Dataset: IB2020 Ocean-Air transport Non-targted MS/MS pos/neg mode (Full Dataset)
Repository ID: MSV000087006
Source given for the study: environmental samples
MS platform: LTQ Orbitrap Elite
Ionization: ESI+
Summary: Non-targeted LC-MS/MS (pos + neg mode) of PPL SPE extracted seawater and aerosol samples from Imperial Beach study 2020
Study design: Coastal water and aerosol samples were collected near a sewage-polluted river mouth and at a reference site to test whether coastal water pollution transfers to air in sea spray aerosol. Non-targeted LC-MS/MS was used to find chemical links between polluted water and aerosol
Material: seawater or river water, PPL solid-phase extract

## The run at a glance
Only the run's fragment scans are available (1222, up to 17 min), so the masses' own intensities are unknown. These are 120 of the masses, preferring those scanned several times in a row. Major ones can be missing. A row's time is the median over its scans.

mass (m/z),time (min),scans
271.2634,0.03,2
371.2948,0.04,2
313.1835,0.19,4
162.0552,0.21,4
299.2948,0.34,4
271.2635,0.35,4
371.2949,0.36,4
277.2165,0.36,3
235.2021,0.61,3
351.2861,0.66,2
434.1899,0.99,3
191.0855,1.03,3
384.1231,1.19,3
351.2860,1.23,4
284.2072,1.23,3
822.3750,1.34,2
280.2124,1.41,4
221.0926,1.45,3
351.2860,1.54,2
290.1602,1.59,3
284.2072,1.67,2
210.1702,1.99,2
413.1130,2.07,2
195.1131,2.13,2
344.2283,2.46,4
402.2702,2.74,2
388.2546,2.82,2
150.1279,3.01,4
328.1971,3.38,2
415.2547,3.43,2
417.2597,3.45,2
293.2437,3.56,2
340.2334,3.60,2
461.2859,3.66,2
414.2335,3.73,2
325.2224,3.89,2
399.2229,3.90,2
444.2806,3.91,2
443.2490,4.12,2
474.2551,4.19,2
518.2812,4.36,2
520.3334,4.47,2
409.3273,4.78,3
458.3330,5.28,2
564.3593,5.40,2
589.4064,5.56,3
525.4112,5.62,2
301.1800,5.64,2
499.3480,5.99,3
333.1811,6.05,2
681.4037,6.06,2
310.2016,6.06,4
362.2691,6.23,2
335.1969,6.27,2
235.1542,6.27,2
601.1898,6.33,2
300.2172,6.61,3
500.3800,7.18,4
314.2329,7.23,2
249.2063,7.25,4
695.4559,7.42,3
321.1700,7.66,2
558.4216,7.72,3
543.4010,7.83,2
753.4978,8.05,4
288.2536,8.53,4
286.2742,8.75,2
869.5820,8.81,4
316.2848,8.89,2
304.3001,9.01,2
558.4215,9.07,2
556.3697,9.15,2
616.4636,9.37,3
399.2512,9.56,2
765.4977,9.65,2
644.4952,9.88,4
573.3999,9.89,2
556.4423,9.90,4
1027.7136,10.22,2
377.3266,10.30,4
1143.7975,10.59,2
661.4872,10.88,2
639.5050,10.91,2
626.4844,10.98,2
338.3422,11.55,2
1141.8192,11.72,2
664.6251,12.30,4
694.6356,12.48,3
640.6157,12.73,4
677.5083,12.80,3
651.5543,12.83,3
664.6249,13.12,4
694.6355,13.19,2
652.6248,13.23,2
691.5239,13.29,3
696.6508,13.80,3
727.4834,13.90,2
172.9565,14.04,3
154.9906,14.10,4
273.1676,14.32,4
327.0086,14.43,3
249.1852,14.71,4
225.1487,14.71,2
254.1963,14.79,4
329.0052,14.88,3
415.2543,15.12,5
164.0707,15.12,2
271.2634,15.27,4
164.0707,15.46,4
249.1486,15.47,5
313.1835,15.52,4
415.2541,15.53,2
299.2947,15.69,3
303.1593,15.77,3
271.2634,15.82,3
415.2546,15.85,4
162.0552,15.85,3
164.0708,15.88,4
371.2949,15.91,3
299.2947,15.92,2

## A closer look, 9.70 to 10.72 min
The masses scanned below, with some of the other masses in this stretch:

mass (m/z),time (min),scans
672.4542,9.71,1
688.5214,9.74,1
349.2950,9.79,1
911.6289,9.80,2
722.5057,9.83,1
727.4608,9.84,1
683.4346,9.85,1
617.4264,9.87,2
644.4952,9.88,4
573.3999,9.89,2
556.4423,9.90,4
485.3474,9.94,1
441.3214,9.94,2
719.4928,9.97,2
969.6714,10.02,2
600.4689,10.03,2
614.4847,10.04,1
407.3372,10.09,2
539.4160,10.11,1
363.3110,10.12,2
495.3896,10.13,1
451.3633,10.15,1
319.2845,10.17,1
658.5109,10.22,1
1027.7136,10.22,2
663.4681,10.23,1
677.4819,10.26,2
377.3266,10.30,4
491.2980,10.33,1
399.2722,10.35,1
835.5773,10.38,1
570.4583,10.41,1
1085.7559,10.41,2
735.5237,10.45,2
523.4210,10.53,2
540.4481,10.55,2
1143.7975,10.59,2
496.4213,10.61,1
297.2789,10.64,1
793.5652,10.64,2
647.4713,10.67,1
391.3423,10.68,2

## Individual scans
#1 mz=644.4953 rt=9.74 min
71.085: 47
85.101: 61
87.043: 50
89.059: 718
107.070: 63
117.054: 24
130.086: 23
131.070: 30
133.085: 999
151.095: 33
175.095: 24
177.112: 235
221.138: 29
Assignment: Ion C32H70NO11+, likely [M+NH4]+ of C32H66O11; structure open. (p = 0.87). Class: Organooxygen compounds.
Annotated peaks:
71.085 = C5H11+
85.101 = C6H13+
87.043 = C4H7O2+
89.059 = C4H9O2+
107.070 = C4H11O3+
133.085 = C6H13O3+
177.112 = C8H17O4+
Candidates for C32H66O11 [M+NH4]+, with the chance of each:
CCCCCCCCCCCCOCCOCCOCCOCCOCCOCCOCCOCCOCCOCCO 0.37
CC(C)CC(C)CC(CC(C)C)OCCOCCOCCOCCOCCOCCOCCOCCOCCOCCO 0.06
CCCCCCCCCCC(C)OCCOCCOCCOCCOCCOCCOCCOCCOCCOCCO (in silico) 0.04
something else 0.53

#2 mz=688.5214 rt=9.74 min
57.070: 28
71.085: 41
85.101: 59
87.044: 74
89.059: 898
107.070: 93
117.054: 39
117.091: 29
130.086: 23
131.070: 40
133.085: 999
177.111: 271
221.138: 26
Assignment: Ion C34H74NO12+, likely [M+NH4]+ of C34H70O12; structure open. (p = 0.87). Class: Organooxygen compounds.
Annotated peaks:
71.085 = C5H11+
85.101 = C6H13+
87.044 = C4H7O2+
89.059 = C4H9O2+
107.070 = C4H11O3+
133.085 = C6H13O3+
177.111 = C8H17O4+
Candidates for C34H70O12 [M+NH4]+, with the chance of each:
CCCCCCCCCCCCOCCOCCOCCOCCOCCOCCOCCOCCOCCOCCOCCO 0.36
CCCCCCCCCCC(C)OCCOCCOCCOCCOCCOCCOCCOCCOCCOCCOCCO (in silico) 0.04
something else 0.60

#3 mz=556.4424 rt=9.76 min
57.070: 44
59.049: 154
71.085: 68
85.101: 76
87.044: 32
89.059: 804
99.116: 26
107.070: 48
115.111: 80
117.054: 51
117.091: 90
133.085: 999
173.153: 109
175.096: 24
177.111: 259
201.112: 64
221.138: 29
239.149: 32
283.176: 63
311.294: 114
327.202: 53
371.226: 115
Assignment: Tentatively Octaethylene glycol monododecyl ether, CCCCCCCCCCCCOCCOCCOCCOCCOCCOCCOCCOCCO or a related isomer (C28H58O9, [M+NH4]+). (p = 0.54). Class: Organooxygen compounds.
Annotated peaks:
57.070 = C4H9+
59.049 = C3H7O+
71.085 = C5H11+
85.101 = C6H13+
89.059 = C4H9O2+
107.070 = C4H11O3+
115.111 = C7H15O+
117.054 = C5H9O3+
117.091 = C6H13O2+
133.085 = C6H13O3+
173.153 = C10H21O2+
177.111 = C8H17O4+
201.112 = C10H17O4+
371.226 = C16H35O9+ (C12H27N lost)

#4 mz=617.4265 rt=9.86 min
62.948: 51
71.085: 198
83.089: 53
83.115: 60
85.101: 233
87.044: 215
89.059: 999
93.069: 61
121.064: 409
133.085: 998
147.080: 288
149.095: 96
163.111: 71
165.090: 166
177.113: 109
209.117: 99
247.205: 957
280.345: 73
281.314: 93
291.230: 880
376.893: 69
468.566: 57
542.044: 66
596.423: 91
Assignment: [M+H]+ of C33H60O10, probably Nonoxynol-9, CCCCCCCCCc1ccc(OCCOCCOCCOCCOCCOCCOCCOCCOCCO)cc1. (p = 0.73). Class: Phenol ethers.
Annotated peaks:
71.085 = C5H11+ (*CCCCC)
85.101 = C6H13+ (*CCCCCC)
87.044 = C4H7O2+
89.059 = C4H9O2+ (*CCOCCO)
93.069 = C7H9+
121.064 = C8H9O+
133.085 = C6H13O3+ (*CCOCCOCCO)
147.080 = C10H11O+
149.095 = C10H13O+
163.111 = C11H15O+
165.090 = C10H13O2+
209.117 = C12H17O3+
247.205 = C17H27O+ (*CCOc1ccc(CCCCCCCCC)cc1)
291.230 = C19H31O2+ (*CCOCCOc1ccc(CCCCCCCCC)cc1)
Candidates for C33H60O10 [M+H]+, with the chance of each:
Nonoxynol-9, CCCCCCCCCc1ccc(OCCOCCOCCOCCOCCOCCOCCOCCOCCO)cc1 0.73
CCC(C)CC(C)(CC)c1ccc(OCCOCCOCCOCCOCCOCCOCCOCCOCCO)cc1 0.04
something else 0.23

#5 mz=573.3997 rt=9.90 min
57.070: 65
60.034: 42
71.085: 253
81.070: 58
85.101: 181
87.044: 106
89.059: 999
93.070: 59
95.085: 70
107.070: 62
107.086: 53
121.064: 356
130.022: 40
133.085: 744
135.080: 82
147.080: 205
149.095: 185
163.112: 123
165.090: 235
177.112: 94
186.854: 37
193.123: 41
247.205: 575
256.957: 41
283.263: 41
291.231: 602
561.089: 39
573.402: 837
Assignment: Ranked ion formulas (unconfirmed): C31H57O9+ 0.75. Top candidate: [M+H]+ of C31H56O9. Under C31H57O9+: fragment formulas: 291.231 C19H31O2+, 247.205 C17H27O+, 165.090 C10H13O2+, 163.112 C11H15O+, 149.095 C10H13O+, 147.080 C10H11O+, 135.080 C9H11O+, 121.064 C8H9O+, 107.086 C8H11+, 107.070 C4H11O3+, 95.085 C7H11+, 93.070 C7H9+, 87.044 C4H7O2+, 85.101 C6H13+, 81.070 C6H9+, 71.085 C5H11+, 57.070 C4H9+. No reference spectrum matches. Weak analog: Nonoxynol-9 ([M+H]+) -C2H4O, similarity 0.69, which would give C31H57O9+.

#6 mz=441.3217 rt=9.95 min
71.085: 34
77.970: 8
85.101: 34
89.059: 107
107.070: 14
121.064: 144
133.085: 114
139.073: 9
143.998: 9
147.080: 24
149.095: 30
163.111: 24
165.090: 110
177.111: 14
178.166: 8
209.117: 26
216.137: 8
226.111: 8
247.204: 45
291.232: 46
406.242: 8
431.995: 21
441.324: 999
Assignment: Ranked ion formulas (unconfirmed): C25H45O6+ 0.81. Top candidate: [M+H]+ of C25H44O6. Under C25H45O6+: fragment formulas: 247.204 C17H27O+, 209.117 C12H17O3+, 165.090 C10H13O2+, 163.111 C11H15O+, 149.095 C10H13O+, 147.080 C10H11O+, 121.064 C8H9O+, 107.070 C4H11O3+, 85.101 C6H13+, 71.085 C5H11+. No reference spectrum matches.

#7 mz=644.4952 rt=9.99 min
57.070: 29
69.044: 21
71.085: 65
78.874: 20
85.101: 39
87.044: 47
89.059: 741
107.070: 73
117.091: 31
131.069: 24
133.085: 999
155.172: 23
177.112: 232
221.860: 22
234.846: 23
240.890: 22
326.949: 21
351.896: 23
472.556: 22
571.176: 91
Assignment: Ion C32H70NO11+, likely [M+NH4]+ of C32H66O11; structure open. (p = 0.86). Class: Organooxygen compounds.
Annotated peaks:
71.085 = C5H11+
87.044 = C4H7O2+
89.059 = C4H9O2+
107.070 = C4H11O3+
133.085 = C6H13O3+
177.112 = C8H17O4+
Candidates for C32H66O11 [M+NH4]+, with the chance of each:
CCCCCCCCCCCCOCCOCCOCCOCCOCCOCCOCCOCCOCCOCCO 0.37
CC(C)CC(C)CC(CC(C)C)OCCOCCOCCOCCOCCOCCOCCOCCOCCOCCO 0.06
CCCCCCCCCCC(C)OCCOCCOCCOCCOCCOCCOCCOCCOCCOCCO (in silico) 0.04
something else 0.53

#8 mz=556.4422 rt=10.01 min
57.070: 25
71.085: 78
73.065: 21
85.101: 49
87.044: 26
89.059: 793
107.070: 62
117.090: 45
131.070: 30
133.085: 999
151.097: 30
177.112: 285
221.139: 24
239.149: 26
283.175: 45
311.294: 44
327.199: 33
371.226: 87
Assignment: Tentatively Octaethylene glycol monododecyl ether, CCCCCCCCCCCCOCCOCCOCCOCCOCCOCCOCCOCCO or a related isomer (C28H58O9, [M+NH4]+). (p = 0.70). Class: Organooxygen compounds.
Annotated peaks:
71.085 = C5H11+
85.101 = C6H13+
89.059 = C4H9O2+
107.070 = C4H11O3+
117.090 = C6H13O2+
133.085 = C6H13O3+
177.112 = C8H17O4+
371.226 = C16H35O9+ (C12H27N lost)

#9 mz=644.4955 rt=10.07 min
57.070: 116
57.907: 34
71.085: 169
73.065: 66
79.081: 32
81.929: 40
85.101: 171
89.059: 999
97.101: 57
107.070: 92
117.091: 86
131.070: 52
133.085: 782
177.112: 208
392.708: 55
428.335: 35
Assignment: Tentatively CCCCCCCCCCCCOCCOCCOCCOCCOCCOCCOCCOCCOCCOCCO or a related isomer (C32H66O11, [M+NH4]+). (p = 0.52). Class: Organooxygen compounds.
Annotated peaks:
57.070 = C4H9+
71.085 = C5H11+
73.065 = C4H9O+
85.101 = C6H13+
89.059 = C4H9O2+
97.101 = C7H13+
107.070 = C4H11O3+
117.091 = C6H13O2+
131.070 = C6H11O3+
133.085 = C6H13O3+
177.112 = C8H17O4+

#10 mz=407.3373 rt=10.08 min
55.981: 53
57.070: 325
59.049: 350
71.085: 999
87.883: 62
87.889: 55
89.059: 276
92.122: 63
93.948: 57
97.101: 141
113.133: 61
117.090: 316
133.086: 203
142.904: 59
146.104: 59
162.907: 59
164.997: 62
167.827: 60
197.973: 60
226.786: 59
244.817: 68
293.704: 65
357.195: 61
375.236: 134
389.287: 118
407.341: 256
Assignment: Ion C22H47O6+, likely [M+H]+ of C22H46O6; structure open. (p = 0.94). Class: Organooxygen compounds.
Annotated peaks:
57.070 = C4H9+
59.049 = C3H7O+
71.085 = C5H11+
97.101 = C7H13+
113.133 = C8H17+
117.090 = C6H13O2+

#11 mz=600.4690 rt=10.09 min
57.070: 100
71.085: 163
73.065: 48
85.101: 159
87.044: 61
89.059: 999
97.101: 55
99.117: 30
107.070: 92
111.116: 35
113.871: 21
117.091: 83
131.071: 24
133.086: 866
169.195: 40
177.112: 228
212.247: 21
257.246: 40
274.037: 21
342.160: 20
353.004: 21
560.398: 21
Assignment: C30H62O10, seen as [M+NH4]+. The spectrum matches Polidocanol, CCCCCCCCCCCCOCCOCCOCCOCCOCCOCCOCCOCCOCCO (MSI level 2). The spectrum does not place double bonds or branches. Class: Organic oxygen compounds > Organooxygen compounds.
Annotated peaks:
57.070 = C4H9+
71.085 = C5H11+
73.065 = C4H9O+
85.101 = C6H13+
89.059 = C4H9O2+
117.091 = C6H13O2+
133.086 = C6H13O3+
177.112 = C8H17O4+
257.246 = C16H33O2+

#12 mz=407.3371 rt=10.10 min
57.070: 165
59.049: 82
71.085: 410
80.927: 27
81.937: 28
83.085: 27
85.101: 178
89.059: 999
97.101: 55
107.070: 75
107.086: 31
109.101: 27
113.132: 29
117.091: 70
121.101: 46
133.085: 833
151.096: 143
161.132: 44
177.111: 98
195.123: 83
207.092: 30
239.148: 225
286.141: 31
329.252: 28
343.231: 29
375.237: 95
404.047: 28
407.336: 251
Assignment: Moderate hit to Laureth-5, CCCCCCCCCCCCOCCOCCOCCOCCOCCO; C22H46O6 as [M+H]+. The formula is firmer than the structure. Chain isomers are possible. Compound class: Organooxygen compounds.
Annotated peaks:
57.070 = C4H9+
71.085 = C5H11+
83.085 = C6H11+
85.101 = C6H13+
97.101 = C7H13+
113.132 = C8H17+
117.091 = C6H13O2+
151.096 = C6H15O4+
195.123 = C8H19O5+
239.148 = C10H23O6+ (C12H24 lost)
407.336 = C22H47O6+ (precursor)

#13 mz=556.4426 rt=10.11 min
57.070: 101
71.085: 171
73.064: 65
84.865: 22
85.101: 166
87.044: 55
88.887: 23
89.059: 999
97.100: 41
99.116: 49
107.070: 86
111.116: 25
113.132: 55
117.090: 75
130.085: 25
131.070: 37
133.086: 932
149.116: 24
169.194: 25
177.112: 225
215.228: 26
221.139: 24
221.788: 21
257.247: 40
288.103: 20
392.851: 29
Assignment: Tentatively Octaethylene glycol monododecyl ether, CCCCCCCCCCCCOCCOCCOCCOCCOCCOCCOCCOCCO or a related isomer (C28H58O9, [M+NH4]+). (p = 0.56). Class: Organooxygen compounds.
Annotated peaks:
57.070 = C4H9+
71.085 = C5H11+
73.064 = C4H9O+
85.101 = C6H13+
87.044 = C4H7O2+
89.059 = C4H9O2+
97.100 = C7H13+
99.116 = C7H15+
107.070 = C4H11O3+
113.132 = C8H17+
117.090 = C6H13O2+
133.086 = C6H13O3+
177.112 = C8H17O4+
257.247 = C16H33O2+

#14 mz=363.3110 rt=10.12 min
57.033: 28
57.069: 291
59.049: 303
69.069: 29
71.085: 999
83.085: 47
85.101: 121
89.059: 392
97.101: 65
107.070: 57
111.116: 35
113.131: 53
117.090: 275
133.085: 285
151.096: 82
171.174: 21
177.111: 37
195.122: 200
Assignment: Ion C20H43O5+, likely [M+H]+ of C20H42O5; structure open. (p = 0.99). Class: Organooxygen compounds.
Annotated peaks:
57.069 = C4H9+
59.049 = C3H7O+
71.085 = C5H11+
83.085 = C6H11+
85.101 = C6H13+
97.101 = C7H13+
107.070 = C4H11O3+
113.131 = C8H17+
117.090 = C6H13O2+
151.096 = C6H15O4+
195.122 = C8H19O5+ (C12H24 lost)
Candidates for C20H42O5 [M+H]+, with the chance of each:
CCCCC(CC)COCC(C)OCC(C)OCC(C)OCC(C)O 0.17
CCCCCCCCOCC(C)OCC(C)OCC(C)OCC(C)O 0.14
3,6,9,12-Tetraoxatetracosan-1-ol, CCCCCCCCCCCCOCCOCCOCCOCCO 0.07
2-[2-[2-(2-octoxypropoxy)propoxy]propoxy]propan-1-ol, CCCCCCCCOC(C)COC(C)COC(C)COC(C)CO 0.04
CCCCC(CC)COC(C)COC(C)COC(C)COC(C)CO 0.03
something else 0.55

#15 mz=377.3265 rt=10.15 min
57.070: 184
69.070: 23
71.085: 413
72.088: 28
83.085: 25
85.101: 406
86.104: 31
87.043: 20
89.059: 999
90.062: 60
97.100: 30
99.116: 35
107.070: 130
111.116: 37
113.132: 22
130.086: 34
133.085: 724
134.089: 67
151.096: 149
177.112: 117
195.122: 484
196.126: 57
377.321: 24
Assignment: Tentatively 2-[2-[2-(2-tridecoxyethoxy)ethoxy]ethoxy]ethanol, CCCCCCCCCCCCCOCCOCCOCCOCCO or a related isomer (C21H44O5, [M+H]+). (p = 0.58). Class: Organooxygen compounds.
Annotated peaks:
57.070 = C4H9+
71.085 = C5H11+
85.101 = C6H13+
107.070 = C4H11O3+
151.096 = C6H15O4+
195.122 = C8H19O5+ (C13H26 lost)
377.321 = C21H45O5+ (precursor)

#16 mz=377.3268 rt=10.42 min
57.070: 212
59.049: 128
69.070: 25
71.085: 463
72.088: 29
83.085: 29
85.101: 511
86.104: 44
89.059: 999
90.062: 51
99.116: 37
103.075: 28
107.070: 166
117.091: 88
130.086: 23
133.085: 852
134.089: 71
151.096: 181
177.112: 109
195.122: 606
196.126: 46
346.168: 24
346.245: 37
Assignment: Tentatively 2-[2-[2-(2-tridecoxyethoxy)ethoxy]ethoxy]ethanol, CCCCCCCCCCCCCOCCOCCOCCOCCO or a related isomer (C21H44O5, [M+H]+). (p = 0.57). Class: Organooxygen compounds.
Annotated peaks:
57.070 = C4H9+
59.049 = C3H7O+
71.085 = C5H11+
85.101 = C6H13+
107.070 = C4H11O3+
117.091 = C6H13O2+
151.096 = C6H15O4+
195.122 = C8H19O5+ (C13H26 lost)

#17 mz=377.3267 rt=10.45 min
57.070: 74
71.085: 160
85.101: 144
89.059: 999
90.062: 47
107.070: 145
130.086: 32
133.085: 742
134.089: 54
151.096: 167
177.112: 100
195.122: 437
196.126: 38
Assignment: Tentatively 2-[2-[2-(2-tridecoxyethoxy)ethoxy]ethoxy]ethanol, CCCCCCCCCCCCCOCCOCCOCCOCCO or a related isomer (C21H44O5, [M+H]+). (p = 0.60). Class: Organooxygen compounds.
Annotated peaks:
57.070 = C4H9+
71.085 = C5H11+
85.101 = C6H13+
107.070 = C4H11O3+
151.096 = C6H15O4+
195.122 = C8H19O5+ (C13H26 lost)

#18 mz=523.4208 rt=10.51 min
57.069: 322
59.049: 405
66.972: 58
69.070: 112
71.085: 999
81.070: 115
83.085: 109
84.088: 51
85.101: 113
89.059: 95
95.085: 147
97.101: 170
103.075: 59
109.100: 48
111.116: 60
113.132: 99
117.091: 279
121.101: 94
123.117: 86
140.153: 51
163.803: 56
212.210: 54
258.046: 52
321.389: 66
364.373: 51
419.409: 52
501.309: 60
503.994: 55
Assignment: Ion C28H59O8+, likely [M+H]+ of C28H58O8; structure open. (p = 0.71). Class: Organooxygen compounds.
Annotated peaks:
57.069 = C4H9+
59.049 = C3H7O+
69.070 = C5H9+
71.085 = C5H11+
81.070 = C6H9+
83.085 = C6H11+
85.101 = C6H13+
95.085 = C7H11+
97.101 = C7H13+
103.075 = C5H11O2+
109.100 = C8H13+
111.116 = C8H15+
113.132 = C8H17+
117.091 = C6H13O2+
121.101 = C9H13+
123.117 = C9H15+

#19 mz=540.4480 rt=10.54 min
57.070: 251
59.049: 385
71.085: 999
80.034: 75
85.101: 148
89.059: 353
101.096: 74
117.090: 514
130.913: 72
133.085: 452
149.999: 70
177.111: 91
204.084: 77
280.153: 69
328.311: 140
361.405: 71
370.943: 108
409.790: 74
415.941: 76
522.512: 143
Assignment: Elutes with scan 18, and together they fit one molecule, C28H58O8, as [M+H]+ there and [M+NH4]+ here. The ion is then C28H62NO8+.
Annotated peaks:
57.070 = C4H9+
59.049 = C3H7O+
71.085 = C5H11+
85.101 = C6H13+
101.096 = C6H13O+
117.090 = C6H13O2+

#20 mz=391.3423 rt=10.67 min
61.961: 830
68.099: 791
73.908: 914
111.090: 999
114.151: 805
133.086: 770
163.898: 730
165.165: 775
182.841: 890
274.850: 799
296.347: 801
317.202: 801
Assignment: The ion is C22H47O5+. A better scan would help confirm this.

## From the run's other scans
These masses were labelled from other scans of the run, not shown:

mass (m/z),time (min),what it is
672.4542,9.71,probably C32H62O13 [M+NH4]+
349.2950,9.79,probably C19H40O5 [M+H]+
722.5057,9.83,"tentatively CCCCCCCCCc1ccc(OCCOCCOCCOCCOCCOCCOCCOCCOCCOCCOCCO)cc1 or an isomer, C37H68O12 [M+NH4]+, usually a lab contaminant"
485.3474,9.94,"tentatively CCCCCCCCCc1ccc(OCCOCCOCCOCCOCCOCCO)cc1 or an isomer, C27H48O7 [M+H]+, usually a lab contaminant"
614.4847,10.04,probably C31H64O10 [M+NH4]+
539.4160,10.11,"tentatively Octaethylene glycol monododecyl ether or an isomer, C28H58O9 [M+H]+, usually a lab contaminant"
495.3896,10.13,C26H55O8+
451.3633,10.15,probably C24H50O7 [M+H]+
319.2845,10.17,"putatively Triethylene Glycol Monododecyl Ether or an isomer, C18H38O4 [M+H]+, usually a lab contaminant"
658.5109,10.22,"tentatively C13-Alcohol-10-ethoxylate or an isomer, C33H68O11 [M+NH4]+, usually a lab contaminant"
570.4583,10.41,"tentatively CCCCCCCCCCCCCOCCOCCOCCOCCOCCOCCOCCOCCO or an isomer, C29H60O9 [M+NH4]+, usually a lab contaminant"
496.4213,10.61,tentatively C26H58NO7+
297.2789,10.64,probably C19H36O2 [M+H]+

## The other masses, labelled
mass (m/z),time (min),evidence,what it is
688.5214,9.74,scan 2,"probably C34H70O12 [M+NH4]+, in a PEG-type series, so probably a contaminant"
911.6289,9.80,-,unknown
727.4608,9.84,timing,"probably [M+Na]+ of the molecule that gives 722.5057 (C37H68O12), usually a lab contaminant"
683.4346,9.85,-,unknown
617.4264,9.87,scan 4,"likely Nonoxynol-9, C33H60O10 [M+H]+, usually a lab contaminant"
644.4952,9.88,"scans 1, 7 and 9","tentatively CCCCCCCCCCCCOCCOCCOCCOCCOCCOCCOCCOCCOCCOCCO or an isomer, C32H66O11 [M+NH4]+, usually a lab contaminant"
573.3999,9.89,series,"probably an ethoxylated polymer, one of a series 44.026 Da apart in neutral mass"
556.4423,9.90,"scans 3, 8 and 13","tentatively Octaethylene glycol monododecyl ether or an isomer, C28H58O9 [M+NH4]+, usually a lab contaminant"
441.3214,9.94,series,"probably an ethoxylated polymer, one of a series 44.026 Da apart in neutral mass"
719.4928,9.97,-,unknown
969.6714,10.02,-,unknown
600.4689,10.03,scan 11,"putatively Polidocanol or an isomer, C30H62O10 [M+NH4]+, usually a lab contaminant"
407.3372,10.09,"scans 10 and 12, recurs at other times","tentatively Laureth-5 or an isomer, C22H46O6 [M+H]+, usually a lab contaminant (perhaps background, or a peak's tail)"
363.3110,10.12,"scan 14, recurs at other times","probably C20H42O5 [M+H]+ (perhaps background, or a peak's tail)"
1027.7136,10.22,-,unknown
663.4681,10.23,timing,"probably [M+Na]+ of the molecule that gives 658.5109 (tentatively C13-Alcohol-10-ethoxylate or an isomer), usually a lab contaminant"
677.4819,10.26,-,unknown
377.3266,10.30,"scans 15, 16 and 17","tentatively 2-[2-[2-(2-tridecoxyethoxy)ethoxy]ethoxy]ethanol or an isomer, C21H44O5 [M+H]+, usually a lab contaminant"
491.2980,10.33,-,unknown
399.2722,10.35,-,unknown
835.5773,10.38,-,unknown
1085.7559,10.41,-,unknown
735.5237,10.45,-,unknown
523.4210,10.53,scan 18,probably C28H58O8 [M+H]+
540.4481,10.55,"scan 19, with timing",probably [M+NH4]+ of the molecule that gives 523.4210 (C28H58O8)
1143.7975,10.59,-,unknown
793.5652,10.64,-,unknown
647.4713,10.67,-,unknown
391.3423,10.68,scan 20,probably C22H47O5+

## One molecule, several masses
- At 9.83 min, 2 masses probably come from one molecule, tentatively CCCCCCCCCc1ccc(OCCOCCOCCOCCOCCOCCOCCOCCOCCOCCOCCO)cc1 or an isomer (C37H68O12), usually a lab contaminant: 722.5057 [M+NH4]+ and 727.4608 [M+Na]+.
- At 10.22 min, 2 masses probably come from one molecule, tentatively C13-Alcohol-10-ethoxylate or an isomer (C33H68O11), usually a lab contaminant: 658.5109 [M+NH4]+ and 663.4681 [M+Na]+.
- At 10.53 min, 2 masses probably come from one molecule, C28H58O8: 523.4210 [M+H]+ and 540.4481 [M+NH4]+.